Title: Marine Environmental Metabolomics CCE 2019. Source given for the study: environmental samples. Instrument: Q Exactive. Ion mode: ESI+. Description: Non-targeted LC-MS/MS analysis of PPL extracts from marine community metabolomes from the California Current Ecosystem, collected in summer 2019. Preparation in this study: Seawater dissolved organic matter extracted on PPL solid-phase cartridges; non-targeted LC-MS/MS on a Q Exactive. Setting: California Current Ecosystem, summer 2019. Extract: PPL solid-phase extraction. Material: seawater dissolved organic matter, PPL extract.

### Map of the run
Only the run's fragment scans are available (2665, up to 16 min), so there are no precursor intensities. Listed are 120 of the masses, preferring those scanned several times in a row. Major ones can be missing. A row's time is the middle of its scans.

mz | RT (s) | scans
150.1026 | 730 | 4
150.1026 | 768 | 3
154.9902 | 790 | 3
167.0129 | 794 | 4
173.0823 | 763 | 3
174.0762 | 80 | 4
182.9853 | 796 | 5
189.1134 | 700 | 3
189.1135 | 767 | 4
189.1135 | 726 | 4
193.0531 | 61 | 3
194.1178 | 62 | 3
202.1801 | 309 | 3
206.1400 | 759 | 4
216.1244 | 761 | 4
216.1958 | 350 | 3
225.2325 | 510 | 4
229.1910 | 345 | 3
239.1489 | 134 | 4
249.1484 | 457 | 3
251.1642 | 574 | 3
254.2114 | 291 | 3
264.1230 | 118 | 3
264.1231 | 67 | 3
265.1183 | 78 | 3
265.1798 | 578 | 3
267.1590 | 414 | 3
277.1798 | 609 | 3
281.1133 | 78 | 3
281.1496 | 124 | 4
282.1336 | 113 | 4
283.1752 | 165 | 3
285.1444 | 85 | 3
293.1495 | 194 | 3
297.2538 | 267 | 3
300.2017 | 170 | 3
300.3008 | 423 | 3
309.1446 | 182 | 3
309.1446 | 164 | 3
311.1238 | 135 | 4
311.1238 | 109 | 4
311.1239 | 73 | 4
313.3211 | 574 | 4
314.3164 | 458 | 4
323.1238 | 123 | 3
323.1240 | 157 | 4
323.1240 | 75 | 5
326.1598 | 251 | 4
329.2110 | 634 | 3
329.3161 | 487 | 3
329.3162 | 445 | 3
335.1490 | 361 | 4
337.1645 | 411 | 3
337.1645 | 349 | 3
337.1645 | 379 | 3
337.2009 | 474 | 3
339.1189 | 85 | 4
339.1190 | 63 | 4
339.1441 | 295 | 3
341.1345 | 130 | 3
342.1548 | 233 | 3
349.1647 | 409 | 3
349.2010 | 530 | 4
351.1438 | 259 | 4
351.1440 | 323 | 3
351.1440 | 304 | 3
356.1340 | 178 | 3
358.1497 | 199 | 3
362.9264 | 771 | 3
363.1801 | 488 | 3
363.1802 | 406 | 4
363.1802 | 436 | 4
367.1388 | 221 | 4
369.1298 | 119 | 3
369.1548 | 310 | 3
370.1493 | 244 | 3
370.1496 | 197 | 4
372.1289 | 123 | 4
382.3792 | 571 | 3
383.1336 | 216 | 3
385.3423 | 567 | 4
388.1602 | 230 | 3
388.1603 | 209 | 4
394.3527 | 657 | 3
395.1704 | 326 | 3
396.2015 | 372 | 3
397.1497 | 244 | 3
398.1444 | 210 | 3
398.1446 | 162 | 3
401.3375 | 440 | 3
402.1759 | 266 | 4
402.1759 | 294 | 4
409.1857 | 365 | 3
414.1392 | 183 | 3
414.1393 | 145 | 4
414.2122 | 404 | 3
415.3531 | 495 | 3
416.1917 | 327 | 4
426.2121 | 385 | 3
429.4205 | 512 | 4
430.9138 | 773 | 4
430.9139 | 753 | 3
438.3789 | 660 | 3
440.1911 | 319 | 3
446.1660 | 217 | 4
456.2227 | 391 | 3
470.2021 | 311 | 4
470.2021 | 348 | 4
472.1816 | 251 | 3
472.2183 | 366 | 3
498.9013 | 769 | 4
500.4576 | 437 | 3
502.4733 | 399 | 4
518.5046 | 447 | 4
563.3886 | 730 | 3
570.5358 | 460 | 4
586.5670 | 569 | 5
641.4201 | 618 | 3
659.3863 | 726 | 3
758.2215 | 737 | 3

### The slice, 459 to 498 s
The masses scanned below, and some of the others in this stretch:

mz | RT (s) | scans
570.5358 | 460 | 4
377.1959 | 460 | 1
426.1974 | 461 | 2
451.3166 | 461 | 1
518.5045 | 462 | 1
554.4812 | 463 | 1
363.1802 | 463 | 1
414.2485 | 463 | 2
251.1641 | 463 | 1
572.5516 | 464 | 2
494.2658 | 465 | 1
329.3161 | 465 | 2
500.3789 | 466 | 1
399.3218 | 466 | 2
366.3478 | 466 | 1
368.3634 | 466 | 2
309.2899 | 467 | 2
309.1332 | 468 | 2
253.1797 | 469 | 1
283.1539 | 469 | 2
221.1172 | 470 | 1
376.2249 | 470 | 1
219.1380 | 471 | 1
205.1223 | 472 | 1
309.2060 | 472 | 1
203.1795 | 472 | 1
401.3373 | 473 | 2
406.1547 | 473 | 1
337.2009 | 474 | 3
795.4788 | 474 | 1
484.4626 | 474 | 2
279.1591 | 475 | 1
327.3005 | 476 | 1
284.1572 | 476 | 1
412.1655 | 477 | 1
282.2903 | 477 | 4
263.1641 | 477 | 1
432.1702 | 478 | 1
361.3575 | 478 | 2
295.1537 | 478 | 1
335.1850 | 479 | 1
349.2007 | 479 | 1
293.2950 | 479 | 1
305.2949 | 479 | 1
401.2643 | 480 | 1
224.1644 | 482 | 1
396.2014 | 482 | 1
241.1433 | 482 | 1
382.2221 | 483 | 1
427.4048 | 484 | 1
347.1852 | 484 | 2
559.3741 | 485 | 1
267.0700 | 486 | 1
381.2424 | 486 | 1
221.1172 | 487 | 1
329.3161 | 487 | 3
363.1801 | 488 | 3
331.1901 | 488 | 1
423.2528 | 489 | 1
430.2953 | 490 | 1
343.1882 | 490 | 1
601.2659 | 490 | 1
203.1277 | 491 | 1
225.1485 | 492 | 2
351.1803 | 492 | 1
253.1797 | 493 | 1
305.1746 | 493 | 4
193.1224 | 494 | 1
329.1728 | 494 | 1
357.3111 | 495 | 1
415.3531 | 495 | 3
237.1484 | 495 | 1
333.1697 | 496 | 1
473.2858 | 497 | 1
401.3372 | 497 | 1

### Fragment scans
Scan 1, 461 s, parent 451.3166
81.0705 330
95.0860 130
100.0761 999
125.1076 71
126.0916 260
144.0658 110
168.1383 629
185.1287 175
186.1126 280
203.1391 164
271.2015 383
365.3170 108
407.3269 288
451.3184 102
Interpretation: Likely formula C25H42N2O5 ([M+H]+, ion C25H43N2O5+). Estimated probability 0.87.
Fragment ions: 81.0705: C6H9+; 95.0860: C7H11+; 100.0761: C5H10NO+; 125.1076: C7H13N2+; 126.0916: C7H12NO+; 144.0658: C6H10NO3+; 168.1383: C10H18NO+; 185.1287: C9H17N2O2+; 186.1126: C9H16NO3+; 203.1391: C9H19N2O3+; 271.2015: C14H27N2O3+; 365.3170: C22H41N2O2+; 407.3269: C24H43N2O3+; 451.3184: C25H43N2O5+ (precursor)

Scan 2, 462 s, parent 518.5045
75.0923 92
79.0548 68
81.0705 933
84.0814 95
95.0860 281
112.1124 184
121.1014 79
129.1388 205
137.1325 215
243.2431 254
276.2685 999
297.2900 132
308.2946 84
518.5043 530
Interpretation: Fragments with one fitting formula: 137.1325 C10H17+, 129.1388 C7H17N2+, 121.1014 C9H13+, 112.1124 C7H14N+, 95.0860 C7H11+, 84.0814 C5H10N+, 81.0705 C6H9+, 79.0548 C6H7+, 75.0923 C3H11N2+. Formula: undetermined. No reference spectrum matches.

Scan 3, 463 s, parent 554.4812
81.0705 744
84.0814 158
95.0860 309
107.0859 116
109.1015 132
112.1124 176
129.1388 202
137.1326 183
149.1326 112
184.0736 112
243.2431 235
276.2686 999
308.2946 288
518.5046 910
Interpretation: Fragments with one fitting formula: 149.1326 C11H17+, 137.1326 C10H17+, 129.1388 C7H17N2+, 112.1124 C7H14N+, 109.1015 C8H13+, 107.0859 C8H11+, 95.0860 C7H11+, 84.0814 C5H10N+, 81.0705 C6H9+. Commonly read as 84.0814 (lysine or pipecolate immonium), though other structures fit. Formula: undetermined. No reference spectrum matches.

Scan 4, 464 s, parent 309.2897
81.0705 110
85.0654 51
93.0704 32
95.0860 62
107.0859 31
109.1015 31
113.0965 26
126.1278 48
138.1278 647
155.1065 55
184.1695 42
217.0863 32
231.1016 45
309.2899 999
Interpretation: Best ion formula, uncertain: C19H37N2O+. Estimated probability 0.53.
Fragment ions: 81.0705: C6H9+; 85.0654: C5H9O+; 93.0704: C7H9+; 95.0860: C7H11+; 107.0859: C8H11+; 109.1015: C8H13+; 113.0965: C7H13O+; 126.1278: C8H16N+; 138.1278: C9H16N+; 184.1695: C11H22NO+; 309.2899: C19H37N2O+ (precursor)

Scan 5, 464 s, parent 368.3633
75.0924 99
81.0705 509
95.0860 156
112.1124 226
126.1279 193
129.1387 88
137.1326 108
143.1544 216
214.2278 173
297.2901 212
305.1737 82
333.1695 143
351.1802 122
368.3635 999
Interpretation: Ion formula C22H46N3O+; adduct and structure open. Another ion of the same compound would help confirm this. Estimated probability 0.97.
Fragment ions: 75.0924: C3H11N2+; 81.0705: C6H9+; 95.0860: C7H11+; 112.1124: C7H14N+; 126.1279: C8H16N+; 129.1387: C7H17N2+; 137.1326: C10H17+; 143.1544: C8H19N2+; 214.2278: C12H28N3+; 297.2901: C18H37N2O+; 368.3635: C22H46N3O+ (precursor)

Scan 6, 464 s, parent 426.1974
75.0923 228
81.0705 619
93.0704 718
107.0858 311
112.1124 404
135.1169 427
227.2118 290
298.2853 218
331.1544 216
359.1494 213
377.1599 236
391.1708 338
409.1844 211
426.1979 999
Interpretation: Fragments with one fitting formula: 135.1169 C10H15+, 112.1124 C7H14N+, 107.0858 C8H11+, 93.0704 C7H9+, 81.0705 C6H9+, 75.0923 C3H11N2+. Formula: undetermined. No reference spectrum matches.

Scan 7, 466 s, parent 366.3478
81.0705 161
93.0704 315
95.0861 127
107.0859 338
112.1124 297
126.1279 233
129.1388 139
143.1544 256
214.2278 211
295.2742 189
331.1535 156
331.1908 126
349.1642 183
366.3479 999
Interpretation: Fragments with one fitting formula: 143.1544 C8H19N2+, 129.1388 C7H17N2+, 126.1279 C8H16N+, 112.1124 C7H14N+, 107.0859 C8H11+, 95.0861 C7H11+, 93.0704 C7H9+, 81.0705 C6H9+. Tentative formulas, best first: C22H44N3O+, score 0.42. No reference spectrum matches.

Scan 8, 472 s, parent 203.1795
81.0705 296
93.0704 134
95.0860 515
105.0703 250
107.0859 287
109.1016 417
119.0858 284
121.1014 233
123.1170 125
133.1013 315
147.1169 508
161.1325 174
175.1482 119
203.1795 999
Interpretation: Ion formula C15H23+; adduct and structure open. Estimated probability 1.00.
Fragment ions: 81.0705: C6H9+; 93.0704: C7H9+; 95.0860: C7H11+; 105.0703: C8H9+; 107.0859: C8H11+; 109.1016: C8H13+; 119.0858: C9H11+; 121.1014: C9H13+; 123.1170: C9H15+; 133.1013: C10H13+; 147.1169: C11H15+; 161.1325: C12H17+; 175.1482: C13H19+; 203.1795: C15H23+ (precursor)

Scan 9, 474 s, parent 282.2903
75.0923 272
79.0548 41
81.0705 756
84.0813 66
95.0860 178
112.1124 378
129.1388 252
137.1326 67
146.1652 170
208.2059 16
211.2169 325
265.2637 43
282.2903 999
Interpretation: Likely formula C17H35N3 ([M+H]+, ion C17H36N3+). Estimated probability 0.99.
Fragment ions: 75.0923: C3H11N2+; 79.0548: C6H7+; 81.0705: C6H9+; 84.0813: C5H10N+; 95.0860: C7H11+; 112.1124: C7H14N+; 129.1388: C7H17N2+; 137.1326: C10H17+; 146.1652: C7H20N3+; 211.2169: C13H27N2+; 265.2637: C17H33N2+; 282.2903: C17H36N3+ (precursor)
Structure candidates for C17H35N3 [M+H]+, most likely first: CC(C)=CCCC(C)=CCNCCCNCCCCN (in silico) (0.08); CC(C)=CCCC(C)=CCNCCCCNCCCN (in silico) (0.06); something else (0.86)

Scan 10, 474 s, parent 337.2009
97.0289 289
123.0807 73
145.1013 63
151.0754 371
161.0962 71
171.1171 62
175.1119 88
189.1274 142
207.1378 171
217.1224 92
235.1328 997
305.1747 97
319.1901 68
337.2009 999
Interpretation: Ion formula C19H29O5+; adduct and structure open. Estimated probability 0.99.
Fragment ions: 97.0289: C5H5O2+; 123.0807: C8H11O+; 151.0754: C9H11O2+; 161.0962: C11H13O+; 171.1171: C13H15+; 175.1119: C12H15O+; 189.1274: C13H17O+; 207.1378: C13H19O2+; 217.1224: C14H17O2+; 235.1328: C14H19O3+; 337.2009: C19H29O5+ (precursor)

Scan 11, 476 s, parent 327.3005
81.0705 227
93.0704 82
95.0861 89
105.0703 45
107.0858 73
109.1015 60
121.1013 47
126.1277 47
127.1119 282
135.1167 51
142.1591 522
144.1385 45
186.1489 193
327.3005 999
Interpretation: Best ion formula, uncertain: C19H39N2O2+. Estimated probability 0.80.
Fragment ions: 81.0705: C6H9+; 93.0704: C7H9+; 95.0861: C7H11+; 105.0703: C8H9+; 107.0858: C8H11+; 109.1015: C8H13+; 121.1013: C9H13+; 126.1277: C8H16N+; 127.1119: C8H15O+; 135.1167: C10H15+; 142.1591: C9H20N+; 144.1385: C8H18NO+; 186.1489: C10H20NO2+; 327.3005: C19H39N2O2+ (precursor)

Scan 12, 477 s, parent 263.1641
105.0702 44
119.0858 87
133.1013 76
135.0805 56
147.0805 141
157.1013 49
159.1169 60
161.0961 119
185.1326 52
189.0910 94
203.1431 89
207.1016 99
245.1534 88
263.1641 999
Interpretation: Ion formula C16H23O3+; adduct and structure open. Estimated probability 1.00.
Fragment ions: 105.0702: C8H9+; 119.0858: C9H11+; 133.1013: C10H13+; 135.0805: C9H11O+; 147.0805: C10H11O+; 157.1013: C12H13+; 159.1169: C12H15+; 161.0961: C11H13O+; 185.1326: C14H17+; 189.0910: C12H13O2+; 203.1431: C14H19O+; 207.1016: C12H15O3+; 245.1534: C16H21O2+; 263.1641: C16H23O3+ (precursor)

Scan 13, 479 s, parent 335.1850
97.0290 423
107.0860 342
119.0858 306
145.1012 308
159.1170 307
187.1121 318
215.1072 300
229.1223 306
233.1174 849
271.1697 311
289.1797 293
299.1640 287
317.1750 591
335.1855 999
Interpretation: Ion formula C19H27O5+; adduct and structure open. Estimated probability 1.00.
Fragment ions: 97.0290: C5H5O2+; 107.0860: C8H11+; 119.0858: C9H11+; 159.1170: C12H15+; 187.1121: C13H15O+; 215.1072: C14H15O2+; 229.1223: C15H17O2+; 233.1174: C14H17O3+; 271.1697: C18H23O2+; 317.1750: C19H25O4+; 335.1855: C19H27O5+ (precursor)

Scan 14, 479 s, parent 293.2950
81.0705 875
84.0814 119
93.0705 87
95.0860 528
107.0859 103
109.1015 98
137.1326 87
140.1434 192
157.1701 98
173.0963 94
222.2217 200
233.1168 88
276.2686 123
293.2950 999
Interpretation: Likely formula C19H36N2 ([M+H]+, ion C19H37N2+). Estimated probability 0.85.
Fragment ions: 81.0705: C6H9+; 84.0814: C5H10N+; 93.0705: C7H9+; 95.0860: C7H11+; 107.0859: C8H11+; 109.1015: C8H13+; 137.1326: C10H17+; 140.1434: C9H18N+; 157.1701: C9H21N2+; 222.2217: C15H28N+; 276.2686: C19H34N+; 293.2950: C19H37N2+ (precursor)

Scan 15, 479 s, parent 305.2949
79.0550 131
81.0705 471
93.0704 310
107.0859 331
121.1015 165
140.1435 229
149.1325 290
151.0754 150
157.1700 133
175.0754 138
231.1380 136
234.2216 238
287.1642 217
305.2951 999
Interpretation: Tentative formulas, best first: C20H37N2+, score 0.58. If right, neutral C20H36N2, [M+H]+. Under C20H37N2+: assigned ions: 234.2216 C16H28N+, 157.1700 C9H21N2+, 149.1325 C11H17+, 140.1435 C9H18N+, 121.1015 C9H13+, 107.0859 C8H11+, 93.0704 C7H9+, 81.0705 C6H9+, 79.0550 C6H7+. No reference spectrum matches.

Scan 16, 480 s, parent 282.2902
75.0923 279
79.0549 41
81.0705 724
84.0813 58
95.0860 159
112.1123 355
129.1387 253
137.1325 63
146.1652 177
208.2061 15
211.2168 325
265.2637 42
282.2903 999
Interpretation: Likely formula C17H35N3 ([M+H]+, ion C17H36N3+). Estimated probability 0.99.
Fragment ions: 75.0923: C3H11N2+; 79.0549: C6H7+; 81.0705: C6H9+; 84.0813: C5H10N+; 95.0860: C7H11+; 112.1123: C7H14N+; 129.1387: C7H17N2+; 137.1325: C10H17+; 146.1652: C7H20N3+; 211.2168: C13H27N2+; 265.2637: C17H33N2+; 282.2903: C17H36N3+ (precursor)
Structure candidates for C17H35N3 [M+H]+, most likely first: CC(C)=CCCC(C)=CCNCCCNCCCCN (in silico) (0.08); CC(C)=CCCC(C)=CCNCCCCNCCCN (in silico) (0.06); something else (0.86)

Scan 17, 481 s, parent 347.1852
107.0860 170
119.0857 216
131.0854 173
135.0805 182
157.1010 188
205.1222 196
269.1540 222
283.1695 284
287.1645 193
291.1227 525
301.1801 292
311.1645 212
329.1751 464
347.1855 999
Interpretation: Ion formula C20H27O5+; adduct and structure open. Estimated probability 1.00.
Fragment ions: 107.0860: C8H11+; 119.0857: C9H11+; 131.0854: C10H11+; 135.0805: C9H11O+; 157.1010: C12H13+; 205.1222: C13H17O2+; 269.1540: C18H21O2+; 283.1695: C19H23O2+; 287.1645: C18H23O3+; 291.1227: C16H19O5+; 301.1801: C19H25O3+; 311.1645: C20H23O3+; 329.1751: C20H25O4+; 347.1855: C20H27O5+ (precursor)

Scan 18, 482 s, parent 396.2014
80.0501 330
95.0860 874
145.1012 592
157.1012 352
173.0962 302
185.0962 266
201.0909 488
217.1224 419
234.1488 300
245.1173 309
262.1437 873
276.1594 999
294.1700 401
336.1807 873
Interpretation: Ion formula C20H30NO7+; adduct and structure open. Estimated probability 1.00. Class: Carboxylic acids and derivatives.
Fragment ions: 80.0501: C5H6N+; 95.0860: C7H11+; 157.1012: C12H13+; 173.0962: C12H13O+; 185.0962: C13H13O+; 201.0909: C13H13O2+; 217.1224: C14H17O2+; 234.1488: C14H20NO2+; 245.1173: C15H17O3+; 262.1437: C15H20NO3+; 276.1594: C16H22NO3+; 294.1700: C16H24NO4+; 336.1807: C18H26NO5+

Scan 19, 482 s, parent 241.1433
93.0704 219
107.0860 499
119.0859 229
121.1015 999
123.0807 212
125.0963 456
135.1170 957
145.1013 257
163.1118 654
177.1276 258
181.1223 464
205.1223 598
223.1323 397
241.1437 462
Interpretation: Losses from the precursor: H2O to 223.1323, 2 H2O to 205.1223, C2H4O2 to 181.1223, CH2O2 + H2O to 177.1276. Fragments with one fitting formula: 163.1118 C11H15O+, 135.1170 C10H15+, 125.0963 C8H13O+, 123.0807 C8H11O+, 121.1015 C9H13+, 119.0859 C9H11+, 107.0860 C8H11+, 93.0704 C7H9+. Formula: undetermined. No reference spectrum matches.

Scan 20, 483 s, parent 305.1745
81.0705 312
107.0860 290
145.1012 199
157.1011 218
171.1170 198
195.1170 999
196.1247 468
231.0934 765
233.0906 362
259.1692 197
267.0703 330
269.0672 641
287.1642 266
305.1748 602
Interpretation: Ion formula C18H25O4+; adduct and structure open. Estimated probability 1.00.
Fragment ions: 81.0705: C6H9+; 107.0860: C8H11+; 157.1011: C12H13+; 171.1170: C13H15+; 195.1170: C15H15+; 196.1247: C15H16+•; 259.1692: C17H23O2+; 287.1642: C18H23O3+; 305.1748: C18H25O4+ (precursor)

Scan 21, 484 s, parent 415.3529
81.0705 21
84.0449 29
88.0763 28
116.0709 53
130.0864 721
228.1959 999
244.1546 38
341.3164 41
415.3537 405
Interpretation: Best ion formula, uncertain: C23H47N2O4+. Estimated probability 0.55.
Fragment ions: 116.0709: C5H10NO2+; 130.0864: C6H12NO2+; 228.1959: C13H26NO2+; 341.3164: C20H41N2O2+; 415.3537: C23H47N2O4+ (precursor)

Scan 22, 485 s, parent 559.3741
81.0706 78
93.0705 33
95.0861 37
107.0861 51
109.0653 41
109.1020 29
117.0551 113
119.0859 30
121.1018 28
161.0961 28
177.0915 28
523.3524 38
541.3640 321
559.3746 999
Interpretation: Best ion formula, uncertain: C32H51N2O6+. Estimated probability 0.60.
Fragment ions: 81.0706: C6H9+; 93.0705: C7H9+; 95.0861: C7H11+; 107.0861: C8H11+; 109.0653: C7H9O+; 109.1020: C8H13+; 117.0551: C5H9O3+; 119.0859: C9H11+; 121.1018: C9H13+; 161.0961: C11H13O+; 177.0915: C11H13O2+; 541.3640: C32H49N2O5+; 559.3746: C32H51N2O6+ (precursor)

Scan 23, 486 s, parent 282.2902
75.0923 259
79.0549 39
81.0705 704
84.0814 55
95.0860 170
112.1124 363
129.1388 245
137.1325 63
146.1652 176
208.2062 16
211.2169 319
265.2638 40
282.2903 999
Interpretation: Likely formula C17H35N3 ([M+H]+, ion C17H36N3+). Estimated probability 0.99.
Fragment ions: 75.0923: C3H11N2+; 79.0549: C6H7+; 81.0705: C6H9+; 84.0814: C5H10N+; 95.0860: C7H11+; 112.1124: C7H14N+; 129.1388: C7H17N2+; 137.1325: C10H17+; 146.1652: C7H20N3+; 211.2169: C13H27N2+; 265.2638: C17H33N2+; 282.2903: C17H36N3+ (precursor)
Structure candidates for C17H35N3 [M+H]+, most likely first: CC(C)=CCCC(C)=CCNCCCNCCCCN (in silico) (0.08); CC(C)=CCCC(C)=CCNCCCCNCCCN (in silico) (0.06); something else (0.86)

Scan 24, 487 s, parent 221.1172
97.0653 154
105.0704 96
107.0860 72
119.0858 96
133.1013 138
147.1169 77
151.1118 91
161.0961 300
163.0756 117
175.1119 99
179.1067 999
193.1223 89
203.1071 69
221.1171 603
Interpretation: Ion formula C13H17O3+; adduct and structure open. Estimated probability 1.00.
Fragment ions: 97.0653: C6H9O+; 105.0704: C8H9+; 107.0860: C8H11+; 119.0858: C9H11+; 133.1013: C10H13+; 147.1169: C11H15+; 151.1118: C10H15O+; 161.0961: C11H13O+; 163.0756: C10H11O2+; 175.1119: C12H15O+; 179.1067: C11H15O2+; 193.1223: C12H17O2+; 203.1071: C13H15O2+; 221.1171: C13H17O3+ (precursor)

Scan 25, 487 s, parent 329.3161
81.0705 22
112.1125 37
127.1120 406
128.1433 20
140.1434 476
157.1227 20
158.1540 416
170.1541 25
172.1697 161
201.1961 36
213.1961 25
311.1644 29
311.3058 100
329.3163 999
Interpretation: Likely formula C19H40N2O2 ([M+H]+, ion C19H41N2O2+). Estimated probability 0.77. Class: Carboxylic acids and derivatives.
Fragment ions: 81.0705: C6H9+; 112.1125: C7H14N+; 127.1120: C8H15O+; 128.1433: C8H18N+; 140.1434: C9H18N+; 157.1227: C9H17O2+; 158.1540: C9H20NO+; 170.1541: C10H20NO+; 172.1697: C10H22NO+; 201.1961: C11H25N2O+; 213.1961: C12H25N2O+; 311.3058: C19H39N2O+; 329.3163: C19H41N2O2+ (precursor)

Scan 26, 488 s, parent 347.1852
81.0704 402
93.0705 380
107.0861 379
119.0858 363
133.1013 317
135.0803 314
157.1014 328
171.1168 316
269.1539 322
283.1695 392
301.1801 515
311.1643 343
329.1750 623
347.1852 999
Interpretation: Ion formula C20H27O5+; adduct and structure open. Estimated probability 0.99.
Fragment ions: 81.0704: C6H9+; 93.0705: C7H9+; 107.0861: C8H11+; 119.0858: C9H11+; 133.1013: C10H13+; 135.0803: C9H11O+; 157.1014: C12H13+; 171.1168: C13H15+; 269.1539: C18H21O2+; 283.1695: C19H23O2+; 301.1801: C19H25O3+; 311.1643: C20H23O3+; 329.1750: C20H25O4+; 347.1852: C20H27O5+ (precursor)

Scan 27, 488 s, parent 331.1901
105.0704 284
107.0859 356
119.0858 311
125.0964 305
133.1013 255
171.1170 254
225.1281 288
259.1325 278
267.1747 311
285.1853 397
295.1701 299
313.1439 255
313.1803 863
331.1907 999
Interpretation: Ion formula C20H27O4+; adduct and structure open. Estimated probability 1.00.
Fragment ions: 105.0704: C8H9+; 107.0859: C8H11+; 119.0858: C9H11+; 125.0964: C8H13O+; 133.1013: C10H13+; 171.1170: C13H15+; 225.1281: C16H17O+; 267.1747: C19H23O+; 285.1853: C19H25O2+; 295.1701: C20H23O2+; 313.1803: C20H25O3+; 331.1907: C20H27O4+ (precursor)

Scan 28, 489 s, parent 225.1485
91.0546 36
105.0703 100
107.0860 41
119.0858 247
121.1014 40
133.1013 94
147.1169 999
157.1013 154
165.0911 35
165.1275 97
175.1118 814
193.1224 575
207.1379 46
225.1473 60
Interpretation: Likely formula C13H20O3 ([M+H]+, ion C13H21O3+). Estimated probability 0.73.
Fragment ions: 105.0703: C8H9+; 107.0860: C8H11+; 119.0858: C9H11+; 133.1013: C10H13+; 147.1169: C11H15+; 157.1013: C12H13+; 165.1275: C11H17O+; 175.1118: C12H15O+; 193.1224: C12H17O2+; 207.1379: C13H19O2+; 225.1473: C13H21O3+ (precursor)
Structure candidates for C13H20O3 [M+H]+, most likely first: Methyl jasmonate, CCC=CCC1C(=O)CCC1CC(=O)OC (0.12); methyl 7-(5-oxocyclopenten-1-yl)heptanoate, COC(=O)CCCCCCC1=CCCC1=O (0.07); something else (0.81)

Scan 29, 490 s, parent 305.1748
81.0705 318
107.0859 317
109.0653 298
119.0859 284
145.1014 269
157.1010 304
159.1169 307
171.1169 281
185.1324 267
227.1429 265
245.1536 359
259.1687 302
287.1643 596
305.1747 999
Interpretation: Ion formula C18H25O4+; adduct and structure open. Estimated probability 1.00.
Fragment ions: 81.0705: C6H9+; 107.0859: C8H11+; 109.0653: C7H9O+; 119.0859: C9H11+; 157.1010: C12H13+; 159.1169: C12H15+; 171.1169: C13H15+; 185.1324: C14H17+; 227.1429: C16H19O+; 245.1536: C16H21O2+; 287.1643: C18H23O3+; 305.1747: C18H25O4+ (precursor)

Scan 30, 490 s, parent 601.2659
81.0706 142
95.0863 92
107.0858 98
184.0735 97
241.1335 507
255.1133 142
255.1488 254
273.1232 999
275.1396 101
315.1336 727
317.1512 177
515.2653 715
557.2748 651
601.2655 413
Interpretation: Likely formula C33H36N4O7 ([M+H]+, ion C33H37N4O7+).

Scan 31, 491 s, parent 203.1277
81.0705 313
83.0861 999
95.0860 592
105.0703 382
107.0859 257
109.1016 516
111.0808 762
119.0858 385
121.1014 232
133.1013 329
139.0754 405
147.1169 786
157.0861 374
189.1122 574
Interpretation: Likely formula C10H18O4 ([M+H]+, ion C10H19O4+). Estimated probability 0.89. Class: Fatty Acyls.
Fragment ions: 81.0705: C6H9+; 83.0861: C6H11+; 95.0860: C7H11+; 105.0703: C8H9+; 107.0859: C8H11+; 109.1016: C8H13+; 111.0808: C7H11O+; 119.0858: C9H11+; 121.1014: C9H13+; 139.0754: C8H11O2+; 157.0861: C8H13O3+; 189.1122: C9H17O4+
Structure candidates for C10H18O4 [M+H]+, most likely first: 8-ethoxy-8-oxooctanoic acid, CCOC(=O)CCCCCCC(=O)O (0.18); Dimethyl suberate, COC(=O)CCCCCCC(=O)OC (0.13); Sebacic acid, O=C(O)CCCCCCCCC(=O)O (0.09); COC(=O)CCCCCCCC(=O)O (0.08); something else (0.52)

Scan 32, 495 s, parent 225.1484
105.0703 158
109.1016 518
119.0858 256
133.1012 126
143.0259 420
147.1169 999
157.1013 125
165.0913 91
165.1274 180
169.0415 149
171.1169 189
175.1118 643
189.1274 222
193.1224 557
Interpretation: Ion formula C13H21O3+; adduct and structure open. Estimated probability 1.00.
Fragment ions: 105.0703: C8H9+; 109.1016: C8H13+; 119.0858: C9H11+; 133.1012: C10H13+; 147.1169: C11H15+; 157.1013: C12H13+; 165.0913: C10H13O2+; 165.1274: C11H17O+; 171.1169: C13H15+; 175.1118: C12H15O+; 189.1274: C13H17O+; 193.1224: C12H17O2+

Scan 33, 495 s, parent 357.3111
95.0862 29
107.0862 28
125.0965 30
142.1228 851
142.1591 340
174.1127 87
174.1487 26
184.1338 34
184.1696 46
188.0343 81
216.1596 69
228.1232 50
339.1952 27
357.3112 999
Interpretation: Likely formula C20H40N2O3 ([M+H]+, ion C20H41N2O3+). Estimated probability 0.78. Class: Carboxylic acids and derivatives.
Fragment ions: 142.1228: C8H16NO+; 142.1591: C9H20N+; 174.1127: C8H16NO3+; 184.1338: C10H18NO2+; 184.1696: C11H22NO+; 216.1596: C11H22NO3+; 357.3112: C20H41N2O3+ (precursor)

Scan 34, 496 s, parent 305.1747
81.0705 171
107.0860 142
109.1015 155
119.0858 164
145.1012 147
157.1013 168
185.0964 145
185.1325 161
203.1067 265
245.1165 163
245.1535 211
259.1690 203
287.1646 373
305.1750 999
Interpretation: Ion formula C18H25O4+; adduct and structure open. Estimated probability 1.00.
Fragment ions: 81.0705: C6H9+; 107.0860: C8H11+; 109.1015: C8H13+; 119.0858: C9H11+; 157.1013: C12H13+; 185.0964: C13H13O+; 185.1325: C14H17+; 203.1067: C13H15O2+; 245.1535: C16H21O2+; 287.1646: C18H23O3+; 305.1750: C18H25O4+ (precursor)

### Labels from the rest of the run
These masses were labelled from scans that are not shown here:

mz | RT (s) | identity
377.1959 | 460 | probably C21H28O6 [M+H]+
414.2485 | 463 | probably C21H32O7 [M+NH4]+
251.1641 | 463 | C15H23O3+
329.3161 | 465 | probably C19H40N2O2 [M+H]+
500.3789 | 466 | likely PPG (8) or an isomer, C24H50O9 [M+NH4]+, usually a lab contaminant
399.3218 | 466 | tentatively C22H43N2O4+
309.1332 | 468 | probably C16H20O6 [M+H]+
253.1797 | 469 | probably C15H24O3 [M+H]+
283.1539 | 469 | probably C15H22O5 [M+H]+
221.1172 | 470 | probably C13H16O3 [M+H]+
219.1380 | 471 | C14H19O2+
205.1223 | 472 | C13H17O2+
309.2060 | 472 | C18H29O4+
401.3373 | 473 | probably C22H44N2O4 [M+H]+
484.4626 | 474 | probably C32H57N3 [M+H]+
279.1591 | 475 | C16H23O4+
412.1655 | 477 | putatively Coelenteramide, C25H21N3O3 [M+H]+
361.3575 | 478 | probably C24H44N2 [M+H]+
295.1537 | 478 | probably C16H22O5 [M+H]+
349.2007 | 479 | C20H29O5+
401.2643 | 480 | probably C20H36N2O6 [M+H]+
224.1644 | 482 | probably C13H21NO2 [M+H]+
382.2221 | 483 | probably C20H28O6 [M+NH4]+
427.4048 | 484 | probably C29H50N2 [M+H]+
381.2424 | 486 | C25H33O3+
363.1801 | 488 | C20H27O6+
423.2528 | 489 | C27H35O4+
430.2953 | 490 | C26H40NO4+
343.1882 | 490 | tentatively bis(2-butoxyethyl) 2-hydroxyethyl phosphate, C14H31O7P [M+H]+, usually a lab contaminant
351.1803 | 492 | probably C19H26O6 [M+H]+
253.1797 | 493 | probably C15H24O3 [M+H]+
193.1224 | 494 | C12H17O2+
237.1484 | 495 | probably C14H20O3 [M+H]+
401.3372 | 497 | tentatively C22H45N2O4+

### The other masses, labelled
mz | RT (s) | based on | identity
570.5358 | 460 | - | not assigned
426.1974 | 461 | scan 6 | not assigned
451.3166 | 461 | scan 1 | probably C25H42N2O5 [M+H]+
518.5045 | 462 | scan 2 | not assigned
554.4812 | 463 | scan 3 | not assigned
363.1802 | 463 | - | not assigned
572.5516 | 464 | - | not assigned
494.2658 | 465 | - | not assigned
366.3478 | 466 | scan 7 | not assigned
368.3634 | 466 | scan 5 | probably C22H46N3O+
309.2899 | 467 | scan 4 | tentatively C19H37N2O+
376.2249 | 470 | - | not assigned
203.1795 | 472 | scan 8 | C15H23+
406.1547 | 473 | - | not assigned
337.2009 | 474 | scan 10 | C19H29O5+
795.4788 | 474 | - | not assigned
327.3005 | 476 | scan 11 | tentatively C19H39N2O2+
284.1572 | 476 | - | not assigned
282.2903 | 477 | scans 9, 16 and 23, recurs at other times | probably C17H35N3 [M+H]+ (perhaps background, or a peak's tail)
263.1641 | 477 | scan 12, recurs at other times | C16H23O3+ (perhaps background, or a peak's tail)
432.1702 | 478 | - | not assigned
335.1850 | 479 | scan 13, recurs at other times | C19H27O5+ (perhaps background, or a peak's tail)
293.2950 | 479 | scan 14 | probably C19H36N2 [M+H]+
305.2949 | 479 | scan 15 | not assigned
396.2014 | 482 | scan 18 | C20H30NO7+
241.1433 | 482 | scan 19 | not assigned
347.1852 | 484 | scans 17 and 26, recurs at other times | C20H27O5+ (perhaps background, or a peak's tail)
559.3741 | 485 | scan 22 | tentatively C32H51N2O6+
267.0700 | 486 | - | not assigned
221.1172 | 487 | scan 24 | C13H17O3+
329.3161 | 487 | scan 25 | probably C19H40N2O2 [M+H]+
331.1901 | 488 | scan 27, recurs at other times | C20H27O4+ (perhaps background, or a peak's tail)
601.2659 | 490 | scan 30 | probably C33H36N4O7 [M+H]+
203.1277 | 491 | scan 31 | probably C10H18O4 [M+H]+
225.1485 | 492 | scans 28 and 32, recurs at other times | probably C13H20O3 [M+H]+ (perhaps background, or a peak's tail)
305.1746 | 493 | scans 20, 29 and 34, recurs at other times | C18H25O4+ (perhaps background, or a peak's tail)
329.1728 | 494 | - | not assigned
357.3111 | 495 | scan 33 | probably C20H40N2O3 [M+H]+
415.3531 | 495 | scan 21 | tentatively C23H47N2O4+
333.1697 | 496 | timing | probably [M+H-H2O]+ of the molecule that gives 351.1803 (C19H26O6)
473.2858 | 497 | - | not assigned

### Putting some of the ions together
- At 492 s, 2 masses probably come from one molecule, C19H26O6: 351.1803 [M+H]+ and 333.1697 [M+H-H2O]+.